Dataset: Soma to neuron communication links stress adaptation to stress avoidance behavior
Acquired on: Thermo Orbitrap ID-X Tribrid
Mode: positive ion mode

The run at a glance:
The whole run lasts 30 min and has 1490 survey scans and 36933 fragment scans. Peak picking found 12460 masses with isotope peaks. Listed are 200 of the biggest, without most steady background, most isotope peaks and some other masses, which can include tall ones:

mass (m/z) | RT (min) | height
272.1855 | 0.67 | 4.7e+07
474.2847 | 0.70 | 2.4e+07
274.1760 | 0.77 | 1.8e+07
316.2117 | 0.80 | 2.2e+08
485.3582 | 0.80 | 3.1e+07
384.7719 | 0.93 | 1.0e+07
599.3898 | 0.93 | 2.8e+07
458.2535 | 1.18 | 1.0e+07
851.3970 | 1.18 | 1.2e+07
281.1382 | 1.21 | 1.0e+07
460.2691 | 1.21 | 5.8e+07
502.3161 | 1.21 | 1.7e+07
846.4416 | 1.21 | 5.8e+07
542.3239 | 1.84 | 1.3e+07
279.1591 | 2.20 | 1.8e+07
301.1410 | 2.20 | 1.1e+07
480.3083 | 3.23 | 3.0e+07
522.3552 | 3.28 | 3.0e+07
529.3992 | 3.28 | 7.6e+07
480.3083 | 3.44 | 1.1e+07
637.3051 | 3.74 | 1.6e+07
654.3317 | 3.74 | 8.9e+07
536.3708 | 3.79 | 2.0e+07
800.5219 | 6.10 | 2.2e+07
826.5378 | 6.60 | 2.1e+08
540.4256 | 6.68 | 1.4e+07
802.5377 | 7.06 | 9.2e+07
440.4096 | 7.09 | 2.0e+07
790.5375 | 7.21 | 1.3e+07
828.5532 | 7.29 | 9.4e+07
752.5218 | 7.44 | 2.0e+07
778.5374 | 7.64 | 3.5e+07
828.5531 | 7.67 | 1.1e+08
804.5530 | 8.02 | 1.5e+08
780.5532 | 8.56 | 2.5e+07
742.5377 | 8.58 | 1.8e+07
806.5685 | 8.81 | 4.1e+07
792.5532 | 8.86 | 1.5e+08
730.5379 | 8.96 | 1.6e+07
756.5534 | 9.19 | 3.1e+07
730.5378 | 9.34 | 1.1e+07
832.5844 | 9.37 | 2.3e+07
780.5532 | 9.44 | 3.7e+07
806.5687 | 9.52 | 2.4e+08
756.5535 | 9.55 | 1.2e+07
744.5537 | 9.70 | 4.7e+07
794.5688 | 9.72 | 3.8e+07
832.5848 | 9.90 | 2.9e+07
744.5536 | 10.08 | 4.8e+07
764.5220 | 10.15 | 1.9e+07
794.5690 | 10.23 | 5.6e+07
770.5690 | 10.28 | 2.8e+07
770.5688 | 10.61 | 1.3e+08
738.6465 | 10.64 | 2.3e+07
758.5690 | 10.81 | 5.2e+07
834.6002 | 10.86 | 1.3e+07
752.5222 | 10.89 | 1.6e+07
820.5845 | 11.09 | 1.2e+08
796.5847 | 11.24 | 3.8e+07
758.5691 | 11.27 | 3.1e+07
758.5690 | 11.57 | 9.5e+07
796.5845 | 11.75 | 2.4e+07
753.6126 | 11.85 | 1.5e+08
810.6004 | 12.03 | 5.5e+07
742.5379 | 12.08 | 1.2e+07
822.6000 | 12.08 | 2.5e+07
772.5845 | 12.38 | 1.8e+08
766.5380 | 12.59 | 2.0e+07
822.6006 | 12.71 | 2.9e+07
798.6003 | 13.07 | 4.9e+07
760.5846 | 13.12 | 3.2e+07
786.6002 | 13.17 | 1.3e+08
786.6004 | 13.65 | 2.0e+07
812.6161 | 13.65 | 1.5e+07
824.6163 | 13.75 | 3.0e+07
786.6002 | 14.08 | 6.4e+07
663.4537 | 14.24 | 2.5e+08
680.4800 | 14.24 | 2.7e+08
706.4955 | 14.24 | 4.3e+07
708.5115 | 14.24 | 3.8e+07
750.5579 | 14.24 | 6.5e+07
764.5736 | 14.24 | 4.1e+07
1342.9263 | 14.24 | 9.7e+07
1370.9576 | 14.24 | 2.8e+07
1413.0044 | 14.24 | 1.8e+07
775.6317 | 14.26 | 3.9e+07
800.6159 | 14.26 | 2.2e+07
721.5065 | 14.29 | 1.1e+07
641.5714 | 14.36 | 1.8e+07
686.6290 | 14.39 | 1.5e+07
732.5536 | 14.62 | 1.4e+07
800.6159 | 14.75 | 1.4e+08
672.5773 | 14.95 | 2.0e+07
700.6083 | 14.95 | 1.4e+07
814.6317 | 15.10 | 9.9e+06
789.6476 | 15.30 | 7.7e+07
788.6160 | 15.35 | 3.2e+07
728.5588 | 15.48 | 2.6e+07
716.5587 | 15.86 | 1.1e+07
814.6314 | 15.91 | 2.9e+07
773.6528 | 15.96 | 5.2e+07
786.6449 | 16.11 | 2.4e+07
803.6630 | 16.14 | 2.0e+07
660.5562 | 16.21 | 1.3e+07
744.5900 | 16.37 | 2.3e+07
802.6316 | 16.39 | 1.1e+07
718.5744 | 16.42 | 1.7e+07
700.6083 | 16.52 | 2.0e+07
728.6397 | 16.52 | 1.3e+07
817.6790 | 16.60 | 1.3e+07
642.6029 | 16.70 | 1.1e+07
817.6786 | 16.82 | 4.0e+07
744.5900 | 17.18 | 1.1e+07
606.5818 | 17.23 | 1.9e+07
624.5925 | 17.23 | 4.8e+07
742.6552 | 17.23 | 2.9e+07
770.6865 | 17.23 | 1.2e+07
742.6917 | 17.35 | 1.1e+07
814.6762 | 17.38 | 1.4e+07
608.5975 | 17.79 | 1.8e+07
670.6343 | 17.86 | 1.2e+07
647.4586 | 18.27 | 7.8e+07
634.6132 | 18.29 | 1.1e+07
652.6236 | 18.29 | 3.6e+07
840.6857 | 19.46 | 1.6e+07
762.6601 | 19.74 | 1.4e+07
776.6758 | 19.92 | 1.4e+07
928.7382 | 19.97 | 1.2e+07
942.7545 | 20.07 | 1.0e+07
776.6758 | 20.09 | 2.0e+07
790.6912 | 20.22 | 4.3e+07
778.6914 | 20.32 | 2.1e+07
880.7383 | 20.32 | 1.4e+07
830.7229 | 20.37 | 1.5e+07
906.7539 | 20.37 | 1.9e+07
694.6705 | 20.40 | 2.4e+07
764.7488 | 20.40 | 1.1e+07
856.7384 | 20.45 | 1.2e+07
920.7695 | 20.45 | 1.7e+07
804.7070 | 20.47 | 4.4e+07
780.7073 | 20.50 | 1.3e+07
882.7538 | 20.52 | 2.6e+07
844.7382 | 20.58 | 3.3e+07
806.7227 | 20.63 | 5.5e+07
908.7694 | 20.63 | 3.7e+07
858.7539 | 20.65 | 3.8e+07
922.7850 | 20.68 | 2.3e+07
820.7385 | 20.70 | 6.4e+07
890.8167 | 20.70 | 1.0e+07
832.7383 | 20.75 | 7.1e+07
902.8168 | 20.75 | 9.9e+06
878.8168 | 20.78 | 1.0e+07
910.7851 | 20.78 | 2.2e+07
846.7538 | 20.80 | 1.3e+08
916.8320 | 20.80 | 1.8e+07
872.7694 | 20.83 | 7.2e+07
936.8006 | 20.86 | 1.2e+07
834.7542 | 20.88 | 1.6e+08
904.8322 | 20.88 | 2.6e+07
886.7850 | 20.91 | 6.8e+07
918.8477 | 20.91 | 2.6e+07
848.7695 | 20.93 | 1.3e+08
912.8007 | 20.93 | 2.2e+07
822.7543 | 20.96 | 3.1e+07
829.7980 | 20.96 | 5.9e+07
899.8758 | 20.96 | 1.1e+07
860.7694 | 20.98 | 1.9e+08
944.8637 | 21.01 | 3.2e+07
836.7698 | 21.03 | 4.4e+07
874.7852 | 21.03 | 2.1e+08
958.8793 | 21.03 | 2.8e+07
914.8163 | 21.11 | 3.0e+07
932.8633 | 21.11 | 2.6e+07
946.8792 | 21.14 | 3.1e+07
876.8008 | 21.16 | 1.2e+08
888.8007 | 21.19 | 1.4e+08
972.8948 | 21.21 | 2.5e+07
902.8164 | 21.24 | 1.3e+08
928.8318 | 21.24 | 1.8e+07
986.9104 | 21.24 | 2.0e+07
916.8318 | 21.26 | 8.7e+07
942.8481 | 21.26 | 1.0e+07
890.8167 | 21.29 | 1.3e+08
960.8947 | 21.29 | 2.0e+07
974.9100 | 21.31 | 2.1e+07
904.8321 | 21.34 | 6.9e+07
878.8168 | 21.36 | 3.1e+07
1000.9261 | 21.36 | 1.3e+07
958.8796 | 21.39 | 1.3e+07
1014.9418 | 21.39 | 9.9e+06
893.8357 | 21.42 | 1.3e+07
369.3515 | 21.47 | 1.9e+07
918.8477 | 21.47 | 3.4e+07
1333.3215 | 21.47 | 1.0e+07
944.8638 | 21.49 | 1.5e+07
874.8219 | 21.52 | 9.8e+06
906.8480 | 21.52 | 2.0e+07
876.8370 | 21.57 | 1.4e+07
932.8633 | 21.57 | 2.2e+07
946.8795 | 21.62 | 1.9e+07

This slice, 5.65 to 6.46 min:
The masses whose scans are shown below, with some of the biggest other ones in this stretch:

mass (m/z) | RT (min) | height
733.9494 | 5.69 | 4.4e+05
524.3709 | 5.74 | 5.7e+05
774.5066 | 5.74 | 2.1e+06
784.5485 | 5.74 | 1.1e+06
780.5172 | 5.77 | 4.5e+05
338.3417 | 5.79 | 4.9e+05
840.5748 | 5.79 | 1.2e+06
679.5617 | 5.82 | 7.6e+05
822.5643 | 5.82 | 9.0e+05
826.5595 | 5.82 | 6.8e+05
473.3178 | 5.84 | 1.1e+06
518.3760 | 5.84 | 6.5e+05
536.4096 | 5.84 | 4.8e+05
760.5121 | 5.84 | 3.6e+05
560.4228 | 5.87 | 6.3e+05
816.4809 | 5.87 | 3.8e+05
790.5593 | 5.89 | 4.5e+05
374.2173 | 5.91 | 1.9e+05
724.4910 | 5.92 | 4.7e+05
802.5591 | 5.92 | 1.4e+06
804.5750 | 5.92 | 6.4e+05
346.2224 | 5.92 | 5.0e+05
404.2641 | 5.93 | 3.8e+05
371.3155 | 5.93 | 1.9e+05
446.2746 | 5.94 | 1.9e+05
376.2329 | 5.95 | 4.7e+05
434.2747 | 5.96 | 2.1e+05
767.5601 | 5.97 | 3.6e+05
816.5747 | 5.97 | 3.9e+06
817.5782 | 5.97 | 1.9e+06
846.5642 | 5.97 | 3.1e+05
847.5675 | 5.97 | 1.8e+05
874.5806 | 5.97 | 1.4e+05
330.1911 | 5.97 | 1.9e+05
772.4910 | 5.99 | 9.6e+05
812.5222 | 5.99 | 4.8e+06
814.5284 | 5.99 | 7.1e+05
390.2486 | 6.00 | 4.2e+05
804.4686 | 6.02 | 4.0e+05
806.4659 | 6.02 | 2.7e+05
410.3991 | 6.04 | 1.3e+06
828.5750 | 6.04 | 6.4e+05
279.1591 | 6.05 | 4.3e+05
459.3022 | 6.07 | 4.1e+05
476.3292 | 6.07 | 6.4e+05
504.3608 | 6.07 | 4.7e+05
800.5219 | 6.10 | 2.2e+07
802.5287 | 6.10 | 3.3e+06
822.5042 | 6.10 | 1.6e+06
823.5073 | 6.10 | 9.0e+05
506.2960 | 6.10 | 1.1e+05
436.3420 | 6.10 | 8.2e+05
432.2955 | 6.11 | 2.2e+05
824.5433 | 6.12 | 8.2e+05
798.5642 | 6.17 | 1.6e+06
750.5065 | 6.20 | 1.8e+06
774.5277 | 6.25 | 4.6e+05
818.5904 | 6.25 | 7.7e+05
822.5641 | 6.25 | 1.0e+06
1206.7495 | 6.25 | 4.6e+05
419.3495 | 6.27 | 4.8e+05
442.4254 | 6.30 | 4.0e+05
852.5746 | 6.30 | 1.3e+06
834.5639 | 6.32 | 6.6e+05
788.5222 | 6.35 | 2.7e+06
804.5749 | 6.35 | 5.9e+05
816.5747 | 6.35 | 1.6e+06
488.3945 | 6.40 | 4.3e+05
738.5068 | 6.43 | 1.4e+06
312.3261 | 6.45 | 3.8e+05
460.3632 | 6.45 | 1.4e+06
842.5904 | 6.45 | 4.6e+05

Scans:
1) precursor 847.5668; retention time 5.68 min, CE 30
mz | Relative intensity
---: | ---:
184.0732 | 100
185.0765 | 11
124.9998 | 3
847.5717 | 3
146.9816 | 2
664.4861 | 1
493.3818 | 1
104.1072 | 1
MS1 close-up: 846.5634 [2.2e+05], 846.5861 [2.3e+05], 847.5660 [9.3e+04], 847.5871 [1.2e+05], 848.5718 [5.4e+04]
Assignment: Probably PC 40:8;O, C48H80NO9P, as [M+H]+. The selected precursor is its M+1 isotope peak. The spectrum may be mixed.

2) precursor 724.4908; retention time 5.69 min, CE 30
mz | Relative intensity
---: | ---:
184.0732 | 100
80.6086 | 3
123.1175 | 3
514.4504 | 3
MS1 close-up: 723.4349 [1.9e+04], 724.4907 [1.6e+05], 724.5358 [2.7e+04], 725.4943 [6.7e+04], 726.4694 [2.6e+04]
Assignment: Probably PC 32:5, C40H70NO8P, as [M+H]+.
Annotated peaks:
- 184.0732: C5H15NO4P+

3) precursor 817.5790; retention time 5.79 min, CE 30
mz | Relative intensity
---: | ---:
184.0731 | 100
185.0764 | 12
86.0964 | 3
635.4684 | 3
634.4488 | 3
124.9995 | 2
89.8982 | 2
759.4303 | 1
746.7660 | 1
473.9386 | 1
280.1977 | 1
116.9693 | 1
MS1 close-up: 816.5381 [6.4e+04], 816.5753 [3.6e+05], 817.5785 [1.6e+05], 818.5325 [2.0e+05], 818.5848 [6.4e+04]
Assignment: Probably PC 36:3;O2, C44H82NO10P, as [M+H]+. The selected precursor is its M+1 isotope peak.

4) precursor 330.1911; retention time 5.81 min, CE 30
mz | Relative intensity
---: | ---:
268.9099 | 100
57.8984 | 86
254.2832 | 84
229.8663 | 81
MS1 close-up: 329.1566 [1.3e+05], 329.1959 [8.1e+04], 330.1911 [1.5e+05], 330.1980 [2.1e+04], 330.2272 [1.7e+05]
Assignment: Tentative composition C16H28NO6+. This scan alone may not settle the call. Much of the strong signal is not assigned to this ion. The spectrum may be mixed.

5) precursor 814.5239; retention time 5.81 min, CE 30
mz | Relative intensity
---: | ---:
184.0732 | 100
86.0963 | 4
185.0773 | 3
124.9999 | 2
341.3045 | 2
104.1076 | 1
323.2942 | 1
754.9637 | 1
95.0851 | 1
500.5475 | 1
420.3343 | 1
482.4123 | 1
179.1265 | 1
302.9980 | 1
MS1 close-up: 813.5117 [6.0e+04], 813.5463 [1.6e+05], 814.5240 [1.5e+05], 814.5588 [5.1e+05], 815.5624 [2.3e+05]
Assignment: Tentative composition C43H77NO11P+. Class: Glycerophospholipids. The spectrum may be mixed.
Annotated peaks:
- 184.0732: C5H15NO4P+

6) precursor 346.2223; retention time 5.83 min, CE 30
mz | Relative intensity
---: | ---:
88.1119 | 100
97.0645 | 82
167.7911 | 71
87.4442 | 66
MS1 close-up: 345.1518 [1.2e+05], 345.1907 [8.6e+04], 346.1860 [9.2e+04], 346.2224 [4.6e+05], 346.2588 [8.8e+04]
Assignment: Tentative composition C17H32NO6+.
Annotated peaks:
- 97.0645: C6H9O+
- 88.1119: C5H14N+

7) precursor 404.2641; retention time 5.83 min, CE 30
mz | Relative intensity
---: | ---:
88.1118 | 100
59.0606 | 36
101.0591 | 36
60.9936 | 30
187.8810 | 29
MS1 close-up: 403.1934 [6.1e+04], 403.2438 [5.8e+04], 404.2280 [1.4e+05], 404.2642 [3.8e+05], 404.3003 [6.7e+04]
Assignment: Tentative composition C20H38NO7+. This scan alone may not settle the call.
Annotated peaks:
- 101.0591: C5H9O2+
- 88.1118: C5H14N+

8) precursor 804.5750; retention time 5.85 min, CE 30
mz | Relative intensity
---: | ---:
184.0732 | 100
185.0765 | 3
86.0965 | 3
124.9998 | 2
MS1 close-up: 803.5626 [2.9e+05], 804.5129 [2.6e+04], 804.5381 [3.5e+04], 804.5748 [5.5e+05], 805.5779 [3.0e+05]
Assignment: Tentative composition C43H83NO10P+.
Annotated peaks:
- 184.0732: C5H15NO4P+

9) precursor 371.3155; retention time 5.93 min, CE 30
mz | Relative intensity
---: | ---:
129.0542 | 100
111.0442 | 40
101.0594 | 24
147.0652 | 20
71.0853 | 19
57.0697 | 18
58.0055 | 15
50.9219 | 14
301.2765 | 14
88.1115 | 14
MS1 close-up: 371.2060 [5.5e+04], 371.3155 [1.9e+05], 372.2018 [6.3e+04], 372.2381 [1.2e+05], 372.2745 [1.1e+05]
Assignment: Likely Di(2-ethylhexyl) adipate, CCCCC(CC)COC(=O)CCCCC(=O)OCC(CC)CCCC (C22H42O4, [M+H]+). Class: Fatty Acyls.
Annotated peaks:
- 147.0652: C6H11O4+
- 129.0542: C6H9O3+
- 111.0442: C6H7O2+
- 101.0594: C5H9O2+
- 71.0853: C5H11+
- 57.0697: C4H9+ (*CCCC)
Ranked candidates for C22H42O4 [M+H]+:
- Di(2-ethylhexyl) adipate, CCCCC(CC)COC(=O)CCCCC(=O)OCC(CC)CCCC: 0.86
- something else: 0.14

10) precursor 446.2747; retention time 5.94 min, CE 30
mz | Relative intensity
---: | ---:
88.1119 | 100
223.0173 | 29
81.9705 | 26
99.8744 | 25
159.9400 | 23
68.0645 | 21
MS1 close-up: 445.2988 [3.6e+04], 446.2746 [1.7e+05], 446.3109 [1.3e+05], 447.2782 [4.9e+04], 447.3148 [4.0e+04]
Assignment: Small ions: 88.1119 C5H14N+. Candidate ion formulas, none certain: C22H40NO8+, score 0.22. The spectrum may be mixed.

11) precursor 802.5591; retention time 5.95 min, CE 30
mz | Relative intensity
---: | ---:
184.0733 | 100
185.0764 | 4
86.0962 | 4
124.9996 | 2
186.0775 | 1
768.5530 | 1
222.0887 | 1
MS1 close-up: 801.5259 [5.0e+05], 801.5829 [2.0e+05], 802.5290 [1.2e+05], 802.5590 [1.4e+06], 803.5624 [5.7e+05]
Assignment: Tentative composition C43H81NO10P+.
Annotated peaks:
- 184.0733: C5H15NO4P+

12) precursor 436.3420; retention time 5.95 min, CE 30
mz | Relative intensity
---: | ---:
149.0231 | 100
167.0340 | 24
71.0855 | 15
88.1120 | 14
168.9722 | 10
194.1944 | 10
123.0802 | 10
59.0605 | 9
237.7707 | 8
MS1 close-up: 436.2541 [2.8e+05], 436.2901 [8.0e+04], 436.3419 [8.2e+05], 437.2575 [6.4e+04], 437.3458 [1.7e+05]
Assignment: Ion C26H46NO4+, likely [M+NH4]+ of C26H42O4; structure open. Class: Benzene and substituted derivatives.
Annotated peaks:
- 167.0340: C8H7O4+
- 149.0231: C8H5O3+
- 123.0802: C8H11O+
- 71.0855: C5H11+
Ranked candidates for C26H42O4 [M+NH4]+:
- Dinonyl phthalate, CCCCCCCCCOC(=O)c1ccccc1C(=O)OCCCCCCCCC: 0.11
- Octyl decyl phthalate, CCCCCCCCCCOC(=O)c1ccccc1C(=O)OCCCCCCCC: 0.05
- 1-O-heptyl 2-O-undecyl benzene-1,2-dicarboxylate, CCCCCCCCCCCOC(=O)c1ccccc1C(=O)OCCCCCCC: 0.04
- bis(2-ethylheptyl) benzene-1,2-dicarboxylate, CCCCCC(CC)COC(=O)c1ccccc1C(=O)OCC(CC)CCCCC: 0.03
- something else: 0.77

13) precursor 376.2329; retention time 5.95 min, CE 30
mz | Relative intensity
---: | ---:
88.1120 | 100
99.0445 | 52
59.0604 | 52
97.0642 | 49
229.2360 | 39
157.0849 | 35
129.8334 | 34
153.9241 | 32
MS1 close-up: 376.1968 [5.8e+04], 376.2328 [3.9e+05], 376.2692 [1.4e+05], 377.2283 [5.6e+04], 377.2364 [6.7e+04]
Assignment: Tentative composition C18H34NO7+. This scan alone may not settle the call.
Annotated peaks:
- 157.0849: C8H13O3+
- 99.0445: C5H7O2+
- 97.0642: C6H9O+
- 88.1120: C5H14N+

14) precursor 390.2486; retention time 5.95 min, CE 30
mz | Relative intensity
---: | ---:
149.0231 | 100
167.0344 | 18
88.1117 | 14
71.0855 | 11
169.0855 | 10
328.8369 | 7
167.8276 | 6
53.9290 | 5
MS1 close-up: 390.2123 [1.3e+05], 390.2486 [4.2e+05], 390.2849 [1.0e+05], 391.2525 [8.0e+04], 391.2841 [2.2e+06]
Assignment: Tentative composition C19H36NO7+. Another ion of the same compound would help confirm this.
Annotated peaks:
- 169.0855: C9H13O3+
- 167.0344: C8H7O4+
- 149.0231: C8H5O3+
- 88.1117: C5H14N+
- 71.0855: C5H11+

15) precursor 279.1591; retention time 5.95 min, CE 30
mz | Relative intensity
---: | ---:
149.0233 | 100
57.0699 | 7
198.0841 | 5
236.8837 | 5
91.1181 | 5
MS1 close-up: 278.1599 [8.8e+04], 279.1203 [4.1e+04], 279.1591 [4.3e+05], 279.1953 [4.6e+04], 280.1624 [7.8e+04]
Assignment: Ion C16H23O4+, likely [M+H]+ of C16H22O4; structure open. Class: Benzene and substituted derivatives.
Annotated peaks:
- 149.0233: C8H5O3+
- 57.0699: C4H9+
Ranked candidates for C16H22O4 [M+H]+:
- Dibutyl phthalate, CCCCOC(=O)c1ccccc1C(=O)OCCCC: 0.29
- Diisobutyl phthalate, CC(C)COC(=O)c1ccccc1C(=O)OCC(C)C: 0.22
- MEHP, CCCCC(CC)COC(=O)c1ccccc1C(=O)O: 0.06
- Octyl hydrogen phthalate, CCCCCCCCOC(=O)c1ccccc1C(=O)O: 0.05
- something else: 0.38

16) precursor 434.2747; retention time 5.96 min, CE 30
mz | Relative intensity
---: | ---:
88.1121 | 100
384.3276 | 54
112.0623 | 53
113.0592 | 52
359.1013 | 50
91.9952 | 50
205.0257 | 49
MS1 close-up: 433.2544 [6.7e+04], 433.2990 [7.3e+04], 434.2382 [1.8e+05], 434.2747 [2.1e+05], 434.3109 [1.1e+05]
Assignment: Tentative composition C21H40NO8+. This scan alone may not settle the call. Much of the strong signal is not assigned to this ion. The spectrum may be mixed.

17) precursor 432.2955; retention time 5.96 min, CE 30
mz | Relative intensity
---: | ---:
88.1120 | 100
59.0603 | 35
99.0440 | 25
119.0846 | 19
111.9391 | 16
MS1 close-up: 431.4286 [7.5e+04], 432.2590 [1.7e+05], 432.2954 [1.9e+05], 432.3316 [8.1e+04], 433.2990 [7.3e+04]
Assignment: Tentative composition C22H42NO7+. This scan alone may not settle the call. The spectrum may be mixed.
Annotated peaks:
- 119.0846: C9H11+
- 99.0440: C5H7O2+
- 88.1120: C5H14N+

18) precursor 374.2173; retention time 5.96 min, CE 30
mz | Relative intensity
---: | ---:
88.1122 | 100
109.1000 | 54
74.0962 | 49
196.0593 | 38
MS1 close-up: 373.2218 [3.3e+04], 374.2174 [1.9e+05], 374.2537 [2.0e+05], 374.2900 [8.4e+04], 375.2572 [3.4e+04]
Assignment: Tentative composition C18H32NO7+. This scan alone may not settle the call. The spectrum may be mixed.
Annotated peaks:
- 196.0593: C9H10NO4+
- 109.1000: C8H13+
- 88.1122: C5H14N+
- 74.0962: C4H12N+

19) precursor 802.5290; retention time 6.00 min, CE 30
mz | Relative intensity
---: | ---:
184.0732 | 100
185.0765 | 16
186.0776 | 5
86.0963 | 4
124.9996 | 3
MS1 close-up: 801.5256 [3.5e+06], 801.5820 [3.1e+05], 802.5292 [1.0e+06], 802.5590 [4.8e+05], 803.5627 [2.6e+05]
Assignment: Probably PC 38:9, C46H74NO8P, as [M+H]+. The selected precursor is its M+2 isotope peak.

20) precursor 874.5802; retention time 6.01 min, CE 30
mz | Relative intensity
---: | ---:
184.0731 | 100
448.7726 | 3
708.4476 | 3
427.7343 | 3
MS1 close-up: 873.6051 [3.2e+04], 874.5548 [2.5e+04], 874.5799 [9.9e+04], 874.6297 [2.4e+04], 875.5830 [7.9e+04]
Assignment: Ion C46H85NO12P+, likely [M+H]+ of C46H84NO12P; structure open.
Annotated peaks:
- 184.0731: C5H15NO4P+
Ranked candidates for C46H84NO12P [M+H]+:
- CCCCCCCCC=CCCCCCCCC(=O)OCC(COP(=O)([O-])OCC[N+](C)(C)C)OC(=O)CCCC=CCC1C(O)CC(O)OC1C=CC(O)CCCCC: 0.08
- CCCCCCCCC=CCCCCCCCC(=O)OC(COC(=O)CCCCC(=O)CC1C(O)CC(O)C1C=CC(O)CCCCC)COP(=O)([O-])OCC[N+](C)(C)C: 0.04
- CCCCCCC=CCCCCCCCCCC(=O)OC(COC(=O)CCCCC(=O)CC1C(O)CC(O)C1C=CC(O)CCCCC)COP(=O)([O-])OCC[N+](C)(C)C: 0.03
- something else: 0.85

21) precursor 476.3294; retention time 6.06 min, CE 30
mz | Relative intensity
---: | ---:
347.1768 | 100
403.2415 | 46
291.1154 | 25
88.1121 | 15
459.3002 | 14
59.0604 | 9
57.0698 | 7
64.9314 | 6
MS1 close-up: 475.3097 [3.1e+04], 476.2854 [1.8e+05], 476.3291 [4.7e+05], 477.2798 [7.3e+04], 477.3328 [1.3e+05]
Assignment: [M+NH4]+ of C28H43O3P; best candidate, uncertain: bis(2,4-ditert-butylphenyl) hydrogen phosphite, CC(C)(C)c1ccc(OP(O)Oc2ccc(C(C)(C)C)cc2C(C)(C)C)c(C(C)(C)C)c1.
Annotated peaks:
- 459.3002: C28H44O3P+
- 347.1768: C20H28O3P+
- 57.0698: C4H9+
Ranked candidates for C28H43O3P [M+NH4]+:
- bis(2,4-ditert-butylphenyl) hydrogen phosphite, CC(C)(C)c1ccc(OP(O)Oc2ccc(C(C)(C)C)cc2C(C)(C)C)c(C(C)(C)C)c1: 0.55
- something else: 0.45

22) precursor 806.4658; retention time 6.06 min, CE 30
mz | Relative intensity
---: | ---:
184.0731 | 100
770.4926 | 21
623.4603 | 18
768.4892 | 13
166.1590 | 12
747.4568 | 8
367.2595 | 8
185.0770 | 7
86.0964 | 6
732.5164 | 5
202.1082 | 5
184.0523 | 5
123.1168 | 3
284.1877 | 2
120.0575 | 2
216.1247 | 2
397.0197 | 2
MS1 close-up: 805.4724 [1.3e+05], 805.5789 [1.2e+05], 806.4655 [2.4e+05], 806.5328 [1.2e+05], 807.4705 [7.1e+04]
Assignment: Small ions: 166.1590 C11H20N+, 86.0964 C5H12N+.

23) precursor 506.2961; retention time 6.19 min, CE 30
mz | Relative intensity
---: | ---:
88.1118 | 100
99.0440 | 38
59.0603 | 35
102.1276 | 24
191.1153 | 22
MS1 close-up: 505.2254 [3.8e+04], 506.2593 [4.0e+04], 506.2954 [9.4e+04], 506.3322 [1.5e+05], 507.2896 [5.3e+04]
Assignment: Small ions: 102.1276 C6H16N+, 99.0440 C5H7O2+, 88.1118 C5H14N+, 59.0603 C2H7N2+. The spectrum may be mixed.

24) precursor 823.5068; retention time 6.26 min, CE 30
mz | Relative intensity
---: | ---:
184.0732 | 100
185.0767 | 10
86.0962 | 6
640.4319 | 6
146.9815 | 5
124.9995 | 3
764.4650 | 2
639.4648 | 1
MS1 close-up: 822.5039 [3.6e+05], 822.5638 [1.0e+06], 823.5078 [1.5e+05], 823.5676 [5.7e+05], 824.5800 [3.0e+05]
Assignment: The ion is C46H74NNaO8P+. The selected precursor is its M+1 isotope peak. The spectrum may be mixed.

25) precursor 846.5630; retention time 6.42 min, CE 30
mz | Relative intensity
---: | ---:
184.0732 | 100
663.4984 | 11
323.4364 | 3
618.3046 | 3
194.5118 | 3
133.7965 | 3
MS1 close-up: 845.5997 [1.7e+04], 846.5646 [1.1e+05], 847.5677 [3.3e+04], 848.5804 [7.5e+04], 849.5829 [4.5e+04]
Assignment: Ion C48H81NO9P+, likely [M+H]+ of C48H80NO9P; structure open.
Annotated peaks:
- 663.4984: C43H67O5+
- 184.0732: C5H15NO4P+

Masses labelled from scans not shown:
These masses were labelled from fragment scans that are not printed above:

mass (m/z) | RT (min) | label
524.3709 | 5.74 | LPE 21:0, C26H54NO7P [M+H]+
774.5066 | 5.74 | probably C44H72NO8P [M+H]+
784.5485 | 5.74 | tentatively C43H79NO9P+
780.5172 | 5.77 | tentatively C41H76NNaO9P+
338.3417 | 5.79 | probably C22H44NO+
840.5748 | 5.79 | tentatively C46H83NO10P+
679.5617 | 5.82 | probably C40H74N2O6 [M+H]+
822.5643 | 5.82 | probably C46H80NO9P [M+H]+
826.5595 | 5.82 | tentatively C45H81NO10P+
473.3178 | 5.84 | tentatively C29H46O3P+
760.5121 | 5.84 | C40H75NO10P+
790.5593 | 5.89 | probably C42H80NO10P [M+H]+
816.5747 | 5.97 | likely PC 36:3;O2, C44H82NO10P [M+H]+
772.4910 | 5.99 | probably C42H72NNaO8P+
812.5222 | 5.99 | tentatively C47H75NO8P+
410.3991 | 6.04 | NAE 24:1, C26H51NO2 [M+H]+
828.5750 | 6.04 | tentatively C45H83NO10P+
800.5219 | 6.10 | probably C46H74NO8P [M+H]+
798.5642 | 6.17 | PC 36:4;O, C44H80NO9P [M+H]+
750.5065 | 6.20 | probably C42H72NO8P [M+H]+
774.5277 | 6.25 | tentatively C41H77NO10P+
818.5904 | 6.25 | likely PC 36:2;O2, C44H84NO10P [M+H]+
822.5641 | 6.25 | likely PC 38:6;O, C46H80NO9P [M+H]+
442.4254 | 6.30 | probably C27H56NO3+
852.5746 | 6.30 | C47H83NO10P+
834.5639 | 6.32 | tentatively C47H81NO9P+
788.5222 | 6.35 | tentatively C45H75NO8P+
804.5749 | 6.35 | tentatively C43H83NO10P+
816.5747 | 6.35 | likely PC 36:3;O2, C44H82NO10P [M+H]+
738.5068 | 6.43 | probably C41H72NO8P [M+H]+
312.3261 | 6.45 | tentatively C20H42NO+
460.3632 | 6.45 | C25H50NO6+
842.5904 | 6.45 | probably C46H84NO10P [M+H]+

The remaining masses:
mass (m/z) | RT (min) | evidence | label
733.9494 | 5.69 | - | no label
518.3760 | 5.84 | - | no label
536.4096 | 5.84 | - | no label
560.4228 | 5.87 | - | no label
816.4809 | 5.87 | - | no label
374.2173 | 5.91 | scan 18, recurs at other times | tentatively C18H32NO7+ (the spectrum may be mixed) (perhaps background, or a peak's tail)
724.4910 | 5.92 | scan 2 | likely PC 32:5, C40H70NO8P [M+H]+
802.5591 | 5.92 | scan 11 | tentatively C43H81NO10P+
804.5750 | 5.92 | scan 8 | tentatively C43H83NO10P+
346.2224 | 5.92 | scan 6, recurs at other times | tentatively C17H32NO6+ (perhaps background, or a peak's tail)
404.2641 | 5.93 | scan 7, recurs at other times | tentatively C20H38NO7+ (perhaps background, or a peak's tail)
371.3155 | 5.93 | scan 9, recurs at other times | likely Di(2-ethylhexyl) adipate, C22H42O4 [M+H]+, usually a lab contaminant (perhaps background, or a peak's tail)
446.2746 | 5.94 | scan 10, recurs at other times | no label (perhaps background, or a peak's tail)
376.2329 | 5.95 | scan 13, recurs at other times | tentatively C18H34NO7+ (perhaps background, or a peak's tail)
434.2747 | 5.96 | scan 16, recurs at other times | tentatively C21H40NO8+ (the spectrum may be mixed) (perhaps background, or a peak's tail)
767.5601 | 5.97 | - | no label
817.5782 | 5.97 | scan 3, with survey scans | probably an isotope peak of 816.5747
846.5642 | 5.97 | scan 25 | probably C48H80NO9P [M+H]+
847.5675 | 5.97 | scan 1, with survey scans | probably an isotope peak of 846.5642
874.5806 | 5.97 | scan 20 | probably C46H84NO12P [M+H]+
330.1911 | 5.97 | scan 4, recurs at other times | tentatively C16H28NO6+ (the spectrum may be mixed) (perhaps background, or a peak's tail)
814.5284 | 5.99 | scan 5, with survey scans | probably an isotope peak of 812.5222, and not the ion that its scan alone suggests
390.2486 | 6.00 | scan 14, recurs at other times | tentatively C19H36NO7+ (perhaps background, or a peak's tail)
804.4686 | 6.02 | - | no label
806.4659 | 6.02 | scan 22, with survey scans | probably an isotope peak of 804.4686
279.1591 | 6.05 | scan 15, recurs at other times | probably C16H22O4 [M+H]+ (perhaps background, or a peak's tail)
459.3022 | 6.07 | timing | probably [M+H]+ of the molecule that gives 476.3292 (C28H43O3P), usually a lab contaminant
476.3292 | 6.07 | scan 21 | tentatively bis(2,4-ditert-butylphenyl) hydrogen phosphite, C28H43O3P [M+NH4]+, usually a lab contaminant
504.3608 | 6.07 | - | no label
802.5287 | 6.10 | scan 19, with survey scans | probably an isotope peak of 800.5219
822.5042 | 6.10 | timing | probably [M+Na]+ of the molecule that gives 800.5219 (C46H74NO8P)
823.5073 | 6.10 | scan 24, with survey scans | probably an isotope peak of 822.5042
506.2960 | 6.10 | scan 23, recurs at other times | no label (perhaps background, or a peak's tail)
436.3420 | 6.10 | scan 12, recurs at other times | probably C26H42O4 [M+NH4]+ (perhaps background, or a peak's tail)
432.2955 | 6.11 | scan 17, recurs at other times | tentatively C22H42NO7+ (the spectrum may be mixed) (perhaps background, or a peak's tail)
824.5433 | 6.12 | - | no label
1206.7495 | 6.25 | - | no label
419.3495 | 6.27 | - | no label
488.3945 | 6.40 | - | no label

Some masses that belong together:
- At 6.07 min, 2 masses probably come from one molecule, tentatively bis(2,4-ditert-butylphenyl) hydrogen phosphite (C28H43O3P), usually a lab contaminant: 476.3292 [M+NH4]+ and 459.3022 [M+H]+.
- At 6.10 min, 2 masses probably come from one molecule, C46H74NO8P: 800.5219 [M+H]+ and 822.5042 [M+Na]+.